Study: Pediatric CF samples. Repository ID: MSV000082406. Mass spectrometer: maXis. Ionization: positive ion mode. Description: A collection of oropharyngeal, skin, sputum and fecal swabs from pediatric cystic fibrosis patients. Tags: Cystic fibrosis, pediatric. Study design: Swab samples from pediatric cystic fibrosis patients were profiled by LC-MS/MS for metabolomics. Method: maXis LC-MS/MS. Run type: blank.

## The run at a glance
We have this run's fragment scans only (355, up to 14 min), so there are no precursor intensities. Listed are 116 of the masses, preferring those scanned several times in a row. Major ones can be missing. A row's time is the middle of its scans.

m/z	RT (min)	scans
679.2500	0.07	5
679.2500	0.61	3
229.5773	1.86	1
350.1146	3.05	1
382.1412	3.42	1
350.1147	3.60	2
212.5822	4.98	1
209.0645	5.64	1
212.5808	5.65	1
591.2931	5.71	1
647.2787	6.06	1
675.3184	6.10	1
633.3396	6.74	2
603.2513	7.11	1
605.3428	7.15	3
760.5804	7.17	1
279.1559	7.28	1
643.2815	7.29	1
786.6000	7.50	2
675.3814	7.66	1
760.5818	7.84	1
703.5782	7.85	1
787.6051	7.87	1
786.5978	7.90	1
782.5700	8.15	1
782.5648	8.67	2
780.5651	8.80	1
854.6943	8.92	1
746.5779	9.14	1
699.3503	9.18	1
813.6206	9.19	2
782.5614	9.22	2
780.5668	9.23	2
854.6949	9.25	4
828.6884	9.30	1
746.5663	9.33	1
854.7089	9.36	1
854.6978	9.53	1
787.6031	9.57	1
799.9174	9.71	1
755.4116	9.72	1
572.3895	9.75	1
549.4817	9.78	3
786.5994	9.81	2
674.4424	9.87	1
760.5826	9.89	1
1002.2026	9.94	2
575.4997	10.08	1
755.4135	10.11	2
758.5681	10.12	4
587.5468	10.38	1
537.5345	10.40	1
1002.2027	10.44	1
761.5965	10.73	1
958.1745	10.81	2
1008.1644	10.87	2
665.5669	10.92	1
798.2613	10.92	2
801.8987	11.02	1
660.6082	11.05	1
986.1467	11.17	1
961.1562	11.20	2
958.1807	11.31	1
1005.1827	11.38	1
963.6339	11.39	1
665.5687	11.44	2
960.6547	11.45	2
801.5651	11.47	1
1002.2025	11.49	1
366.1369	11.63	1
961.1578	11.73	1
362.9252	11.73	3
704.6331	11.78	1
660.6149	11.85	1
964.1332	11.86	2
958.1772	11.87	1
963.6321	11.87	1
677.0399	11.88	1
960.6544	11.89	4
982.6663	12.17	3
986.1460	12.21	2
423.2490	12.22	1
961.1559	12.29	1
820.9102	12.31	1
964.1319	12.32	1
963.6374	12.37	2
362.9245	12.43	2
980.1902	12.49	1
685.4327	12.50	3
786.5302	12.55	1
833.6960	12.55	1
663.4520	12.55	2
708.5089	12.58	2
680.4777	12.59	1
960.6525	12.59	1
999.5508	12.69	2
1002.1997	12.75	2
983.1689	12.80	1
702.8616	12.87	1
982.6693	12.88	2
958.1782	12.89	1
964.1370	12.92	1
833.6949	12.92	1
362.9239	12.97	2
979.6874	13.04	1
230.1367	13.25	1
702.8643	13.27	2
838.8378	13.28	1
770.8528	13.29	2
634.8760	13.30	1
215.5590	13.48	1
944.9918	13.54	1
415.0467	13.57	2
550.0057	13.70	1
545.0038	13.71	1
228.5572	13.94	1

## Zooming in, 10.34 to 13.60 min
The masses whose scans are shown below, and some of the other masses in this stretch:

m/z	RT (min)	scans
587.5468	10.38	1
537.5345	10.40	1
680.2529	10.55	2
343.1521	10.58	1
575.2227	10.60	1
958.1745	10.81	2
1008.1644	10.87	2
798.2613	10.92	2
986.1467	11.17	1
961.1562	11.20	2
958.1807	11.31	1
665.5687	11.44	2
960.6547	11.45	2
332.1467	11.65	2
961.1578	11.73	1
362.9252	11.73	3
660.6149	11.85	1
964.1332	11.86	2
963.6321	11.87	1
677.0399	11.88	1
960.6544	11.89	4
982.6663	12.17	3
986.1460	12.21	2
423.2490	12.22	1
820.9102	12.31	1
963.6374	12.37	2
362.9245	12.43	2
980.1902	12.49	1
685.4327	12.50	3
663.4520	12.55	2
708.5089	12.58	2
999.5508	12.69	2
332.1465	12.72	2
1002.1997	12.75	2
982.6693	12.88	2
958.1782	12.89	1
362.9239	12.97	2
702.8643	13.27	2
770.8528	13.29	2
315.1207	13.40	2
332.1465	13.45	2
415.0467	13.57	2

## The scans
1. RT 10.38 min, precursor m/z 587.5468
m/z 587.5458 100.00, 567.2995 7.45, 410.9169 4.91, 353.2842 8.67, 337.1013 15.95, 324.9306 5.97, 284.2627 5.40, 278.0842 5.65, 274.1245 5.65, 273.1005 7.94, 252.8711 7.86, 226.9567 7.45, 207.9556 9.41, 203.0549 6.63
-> Tentative composition C36H72N2NaO2+. This ion alone may not settle the call.

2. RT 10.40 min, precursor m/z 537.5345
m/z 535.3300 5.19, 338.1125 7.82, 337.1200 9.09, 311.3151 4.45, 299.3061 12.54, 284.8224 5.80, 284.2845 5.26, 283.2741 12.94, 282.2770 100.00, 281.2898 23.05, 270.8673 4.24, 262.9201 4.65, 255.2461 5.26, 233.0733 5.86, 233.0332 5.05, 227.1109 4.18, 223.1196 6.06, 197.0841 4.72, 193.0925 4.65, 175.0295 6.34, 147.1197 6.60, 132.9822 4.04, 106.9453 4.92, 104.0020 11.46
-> Ion C34H69N2O2+, likely [M+H]+ of C34H68N2O2; structure open. Estimated probability 0.76.
Peak assignments:
- 282.2770: C18H36NO+
- 283.2741: C17H35N2O+
- 299.3061: C18H39N2O+
Structure candidates for C34H68N2O2 [M+H]+, most likely first:
- N-[2-(hexadecanoylamino)ethyl]hexadecanamide, CCCCCCCCCCCCCCCC(=O)NCCNC(=O)CCCCCCCCCCCCCCC: 34%
- 2-hexyl-N-[2-(2-hexyldecanoylamino)ethyl]decanamide, CCCCCCCCC(CCCCCC)C(=O)NCCNC(=O)C(CCCCCC)CCCCCCCC: 6%
- something else: 60%

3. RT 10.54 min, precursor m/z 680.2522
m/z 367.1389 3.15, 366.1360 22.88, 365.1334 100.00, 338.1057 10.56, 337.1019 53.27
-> Formula candidates: C30H43NNaO15+ 0.17.

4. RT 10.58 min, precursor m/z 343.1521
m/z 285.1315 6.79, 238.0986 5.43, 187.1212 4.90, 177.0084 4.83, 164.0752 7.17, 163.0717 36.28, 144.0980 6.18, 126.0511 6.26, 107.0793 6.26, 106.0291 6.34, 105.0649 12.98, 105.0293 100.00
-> The ion is C20H23O5+. Much of the strong signal is not assigned to this ion.

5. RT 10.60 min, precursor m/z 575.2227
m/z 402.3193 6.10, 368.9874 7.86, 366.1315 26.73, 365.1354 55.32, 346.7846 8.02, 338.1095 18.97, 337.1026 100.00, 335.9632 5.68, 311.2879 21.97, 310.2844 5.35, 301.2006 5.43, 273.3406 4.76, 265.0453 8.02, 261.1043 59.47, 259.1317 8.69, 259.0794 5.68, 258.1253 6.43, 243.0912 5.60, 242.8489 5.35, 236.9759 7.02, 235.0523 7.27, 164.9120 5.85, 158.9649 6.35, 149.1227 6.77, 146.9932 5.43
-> Ion C31H36NaO9+, likely [M+Na]+ of C31H36O9; structure open. Estimated probability 0.75.
Peak assignments:
- 259.1317: C16H19O3+
- 265.0453: C14H10NaO4+
- 301.2006: C16H29O5+
- 366.1315: C18H22O8+•

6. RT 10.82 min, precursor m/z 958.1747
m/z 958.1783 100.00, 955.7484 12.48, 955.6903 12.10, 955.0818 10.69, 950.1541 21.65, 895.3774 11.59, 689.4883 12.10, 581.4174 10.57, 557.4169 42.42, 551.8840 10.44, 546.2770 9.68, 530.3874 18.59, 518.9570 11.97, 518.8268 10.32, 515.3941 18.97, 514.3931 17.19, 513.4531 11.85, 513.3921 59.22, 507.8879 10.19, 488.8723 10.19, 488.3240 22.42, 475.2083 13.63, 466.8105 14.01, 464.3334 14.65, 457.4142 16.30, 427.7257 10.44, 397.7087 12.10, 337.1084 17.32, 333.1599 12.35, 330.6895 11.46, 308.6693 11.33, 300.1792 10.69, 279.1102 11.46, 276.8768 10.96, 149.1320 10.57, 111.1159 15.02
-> By mass alone: 149.1320 C11H17+, 111.1159 C8H15+.

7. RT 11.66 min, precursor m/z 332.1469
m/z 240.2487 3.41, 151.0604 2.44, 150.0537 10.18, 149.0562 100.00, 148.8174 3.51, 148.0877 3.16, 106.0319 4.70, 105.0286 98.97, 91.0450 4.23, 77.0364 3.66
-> The ion is C18H22NO5+. This scan alone may not settle the call. Much of the strong signal is not assigned to this ion.

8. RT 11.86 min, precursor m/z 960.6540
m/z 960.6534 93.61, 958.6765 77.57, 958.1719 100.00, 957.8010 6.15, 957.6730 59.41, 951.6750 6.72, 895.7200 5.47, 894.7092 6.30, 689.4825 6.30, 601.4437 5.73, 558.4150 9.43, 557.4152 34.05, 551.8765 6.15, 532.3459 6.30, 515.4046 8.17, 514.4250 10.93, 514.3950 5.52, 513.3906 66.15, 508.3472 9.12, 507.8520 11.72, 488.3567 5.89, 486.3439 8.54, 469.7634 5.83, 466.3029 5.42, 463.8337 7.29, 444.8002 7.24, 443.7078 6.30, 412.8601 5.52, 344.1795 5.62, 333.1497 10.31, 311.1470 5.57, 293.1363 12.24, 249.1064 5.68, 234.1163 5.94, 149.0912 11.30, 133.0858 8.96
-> By mass alone: 149.0912 C5H13N2O3+, 133.0858 C6H13O3+.

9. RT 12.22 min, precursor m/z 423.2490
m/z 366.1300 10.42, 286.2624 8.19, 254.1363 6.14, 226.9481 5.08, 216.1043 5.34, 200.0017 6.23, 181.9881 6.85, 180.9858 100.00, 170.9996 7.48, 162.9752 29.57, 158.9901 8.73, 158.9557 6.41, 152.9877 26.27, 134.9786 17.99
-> Tentative composition C20H40O7P+. Much of the strong signal is not assigned to this ion.

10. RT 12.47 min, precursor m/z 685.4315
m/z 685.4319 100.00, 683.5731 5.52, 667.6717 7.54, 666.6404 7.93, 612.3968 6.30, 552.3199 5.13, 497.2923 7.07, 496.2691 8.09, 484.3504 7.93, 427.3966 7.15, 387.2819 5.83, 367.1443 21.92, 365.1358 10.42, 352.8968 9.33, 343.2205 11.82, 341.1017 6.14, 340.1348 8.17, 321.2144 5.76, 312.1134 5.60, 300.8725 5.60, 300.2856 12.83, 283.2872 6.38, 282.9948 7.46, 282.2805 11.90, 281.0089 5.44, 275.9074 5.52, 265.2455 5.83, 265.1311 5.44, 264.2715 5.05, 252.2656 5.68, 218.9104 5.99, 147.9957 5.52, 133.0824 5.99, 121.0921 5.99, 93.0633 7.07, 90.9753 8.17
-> Tentative composition C42H63NaO4P+. This ion alone may not settle the call.

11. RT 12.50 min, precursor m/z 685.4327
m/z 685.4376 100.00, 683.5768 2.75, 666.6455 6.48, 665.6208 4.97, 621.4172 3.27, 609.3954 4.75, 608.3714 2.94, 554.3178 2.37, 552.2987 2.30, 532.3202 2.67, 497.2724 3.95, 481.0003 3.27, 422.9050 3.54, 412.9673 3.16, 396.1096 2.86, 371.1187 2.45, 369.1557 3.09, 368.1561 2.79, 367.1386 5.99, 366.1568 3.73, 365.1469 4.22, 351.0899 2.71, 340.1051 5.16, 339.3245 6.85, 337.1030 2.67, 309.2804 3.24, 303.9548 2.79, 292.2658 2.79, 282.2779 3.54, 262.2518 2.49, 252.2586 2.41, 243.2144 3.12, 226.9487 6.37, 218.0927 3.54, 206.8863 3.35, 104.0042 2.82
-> The ion is C42H63NaO4P+. This ion alone may not settle the call.

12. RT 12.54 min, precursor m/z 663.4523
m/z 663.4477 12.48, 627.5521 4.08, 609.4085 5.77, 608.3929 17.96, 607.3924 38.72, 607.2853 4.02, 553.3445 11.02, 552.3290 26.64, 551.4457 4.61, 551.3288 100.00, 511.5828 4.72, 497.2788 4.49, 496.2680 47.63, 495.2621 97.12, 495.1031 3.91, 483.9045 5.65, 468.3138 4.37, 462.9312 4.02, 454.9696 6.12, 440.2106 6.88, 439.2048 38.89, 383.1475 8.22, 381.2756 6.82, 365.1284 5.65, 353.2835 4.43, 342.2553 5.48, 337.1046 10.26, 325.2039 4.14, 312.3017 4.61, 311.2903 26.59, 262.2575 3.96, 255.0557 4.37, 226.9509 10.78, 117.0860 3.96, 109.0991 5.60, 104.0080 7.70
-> Likely Tris(2,4-di-tert-butylphenyl)phosphate, CC(C)(C)c1ccc(OP(=O)(Oc2ccc(C(C)(C)C)cc2C(C)(C)C)Oc2ccc(C(C)(C)C)cc2C(C)(C)C)c(C(C)(C)C)c1 (C42H63O4P, [M+H]+). Estimated probability 0.79. Likely class: Organic phosphoric acids and derivatives.
Peak assignments:
- 353.2835: C25H37O+
- 365.1284: C22H22O3P+
- 495.2621: C30H40O4P+
- 497.2788: C30H42O4P+
- 551.3288: C34H48O4P+
- 553.3445: C34H50O4P+
- 607.3924: C38H56O4P+ (loss of C4H8)
- 663.4477: C42H64O4P+ (precursor)
Structure candidates for C42H63O4P [M+H]+, most likely first:
- Tris(2,4-di-tert-butylphenyl)phosphate, CC(C)(C)c1ccc(OP(=O)(Oc2ccc(C(C)(C)C)cc2C(C)(C)C)Oc2ccc(C(C)(C)C)cc2C(C)(C)C)c(C(C)(C)C)c1: 79%
- something else: 21%

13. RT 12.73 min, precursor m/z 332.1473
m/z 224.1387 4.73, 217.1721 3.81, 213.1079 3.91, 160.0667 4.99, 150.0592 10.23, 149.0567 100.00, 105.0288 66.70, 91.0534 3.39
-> Tentative composition C18H22NO5+. This scan alone may not settle the call. Much of the strong signal is not assigned to this ion.

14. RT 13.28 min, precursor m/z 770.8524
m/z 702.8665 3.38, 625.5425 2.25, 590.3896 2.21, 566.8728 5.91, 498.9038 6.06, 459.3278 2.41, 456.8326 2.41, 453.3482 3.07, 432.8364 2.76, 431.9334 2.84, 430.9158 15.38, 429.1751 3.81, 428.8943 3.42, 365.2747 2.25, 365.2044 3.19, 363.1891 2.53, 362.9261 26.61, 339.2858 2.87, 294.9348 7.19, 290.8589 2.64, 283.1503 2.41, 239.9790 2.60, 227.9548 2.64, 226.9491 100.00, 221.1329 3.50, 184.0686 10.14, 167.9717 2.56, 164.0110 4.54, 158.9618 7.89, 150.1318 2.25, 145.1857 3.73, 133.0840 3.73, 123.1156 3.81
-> Likely salt cluster ion. This scan alone may not settle the call. Estimated probability 0.86.

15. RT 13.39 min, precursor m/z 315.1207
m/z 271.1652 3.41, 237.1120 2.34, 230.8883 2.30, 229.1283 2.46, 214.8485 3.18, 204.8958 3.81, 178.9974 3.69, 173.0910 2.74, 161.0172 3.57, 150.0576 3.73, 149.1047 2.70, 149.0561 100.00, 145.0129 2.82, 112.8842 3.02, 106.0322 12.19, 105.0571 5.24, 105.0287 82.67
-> The ion is C18H19O5+. This scan alone may not settle the call. Much of the strong signal is not assigned to this ion.

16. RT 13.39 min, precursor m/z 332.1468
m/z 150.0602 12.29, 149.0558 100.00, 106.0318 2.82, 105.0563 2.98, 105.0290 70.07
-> Tentative composition C18H22NO5+. This scan alone may not settle the call. Much of the strong signal is not assigned to this ion.

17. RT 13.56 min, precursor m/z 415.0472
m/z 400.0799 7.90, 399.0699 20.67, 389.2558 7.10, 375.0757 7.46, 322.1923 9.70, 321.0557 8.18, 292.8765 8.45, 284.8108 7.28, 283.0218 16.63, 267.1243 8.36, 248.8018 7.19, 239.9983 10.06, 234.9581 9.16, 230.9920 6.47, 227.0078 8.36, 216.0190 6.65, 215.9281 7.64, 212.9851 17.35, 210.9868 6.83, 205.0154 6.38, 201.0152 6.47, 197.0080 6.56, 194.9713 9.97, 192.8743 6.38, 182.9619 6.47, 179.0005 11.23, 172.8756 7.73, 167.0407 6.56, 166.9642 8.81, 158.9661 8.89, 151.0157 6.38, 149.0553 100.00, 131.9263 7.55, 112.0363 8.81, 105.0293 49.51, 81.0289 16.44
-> Tentative composition C15H16ClN4O6S+. Estimated probability 0.56.
Peak assignments:
- 105.0293: C2H5N2O3+
- 149.0553: C4H9N2O4+
- 151.0157: C5H8ClO3+
- 158.9661: C6H4ClOS+
- 182.9619: C3H4ClN2O3S+
- 197.0080: C8H5O6+
- 201.0152: C5H10ClO6+
- 239.9983: C9H7ClN3OS+
- 283.0218: C10H8ClN4O4+
Structure candidates for C15H15ClN4O6S [M+H]+, most likely first:
- CCOC(=O)c1ccccc1S(=O)(=O)NC(=O)Nc1nc(Cl)cc(OC)n1: 47%
- something else: 53%

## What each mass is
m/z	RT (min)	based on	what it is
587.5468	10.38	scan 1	tentatively C36H72N2NaO2+
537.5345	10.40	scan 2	probably C34H68N2O2 [M+H]+
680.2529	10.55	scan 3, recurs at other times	not assigned (perhaps background, or a peak's tail)
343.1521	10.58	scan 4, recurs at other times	probably C20H23O5+ (the spectrum may be mixed) (perhaps background, or a peak's tail)
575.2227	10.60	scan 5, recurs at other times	probably C31H36O9 [M+Na]+ (perhaps background, or a peak's tail)
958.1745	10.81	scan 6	not assigned
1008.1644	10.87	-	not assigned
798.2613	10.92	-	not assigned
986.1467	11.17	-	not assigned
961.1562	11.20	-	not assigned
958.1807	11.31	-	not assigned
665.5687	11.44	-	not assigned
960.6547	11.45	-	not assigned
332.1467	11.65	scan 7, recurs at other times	probably C18H22NO5+ (the spectrum may be mixed) (perhaps background, or a peak's tail)
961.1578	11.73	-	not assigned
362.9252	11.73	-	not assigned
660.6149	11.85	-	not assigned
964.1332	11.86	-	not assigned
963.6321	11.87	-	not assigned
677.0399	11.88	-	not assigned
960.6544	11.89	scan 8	not assigned
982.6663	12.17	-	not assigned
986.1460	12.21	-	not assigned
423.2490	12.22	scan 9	tentatively C20H40O7P+ (the spectrum may be mixed)
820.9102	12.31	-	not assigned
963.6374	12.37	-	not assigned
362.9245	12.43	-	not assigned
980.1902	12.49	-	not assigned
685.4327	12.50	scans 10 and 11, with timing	probably [M+Na]+ of the molecule that gives 663.4520 (likely Tris(2,4-di-tert-butylphenyl)phosphate), usually a lab contaminant
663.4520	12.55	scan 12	likely Tris(2,4-di-tert-butylphenyl)phosphate, C42H63O4P [M+H]+, usually a lab contaminant
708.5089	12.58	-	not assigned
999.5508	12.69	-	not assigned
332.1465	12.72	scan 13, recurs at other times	tentatively C18H22NO5+ (the spectrum may be mixed) (perhaps background, or a peak's tail)
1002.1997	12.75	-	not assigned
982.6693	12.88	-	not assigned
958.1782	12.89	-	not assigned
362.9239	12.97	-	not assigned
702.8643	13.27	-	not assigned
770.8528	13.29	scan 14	probably a salt cluster ion
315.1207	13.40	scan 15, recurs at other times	probably C18H19O5+ (the spectrum may be mixed) (perhaps background, or a peak's tail)
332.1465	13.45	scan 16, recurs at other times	tentatively C18H22NO5+ (the spectrum may be mixed) (perhaps background, or a peak's tail)
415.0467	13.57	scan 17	tentatively C15H16ClN4O6S+

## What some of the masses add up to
- At 12.55 min, 2 masses probably come from one molecule, likely Tris(2,4-di-tert-butylphenyl)phosphate (C42H63O4P), usually a lab contaminant: 663.4520 [M+H]+ and 685.4327 [M+Na]+.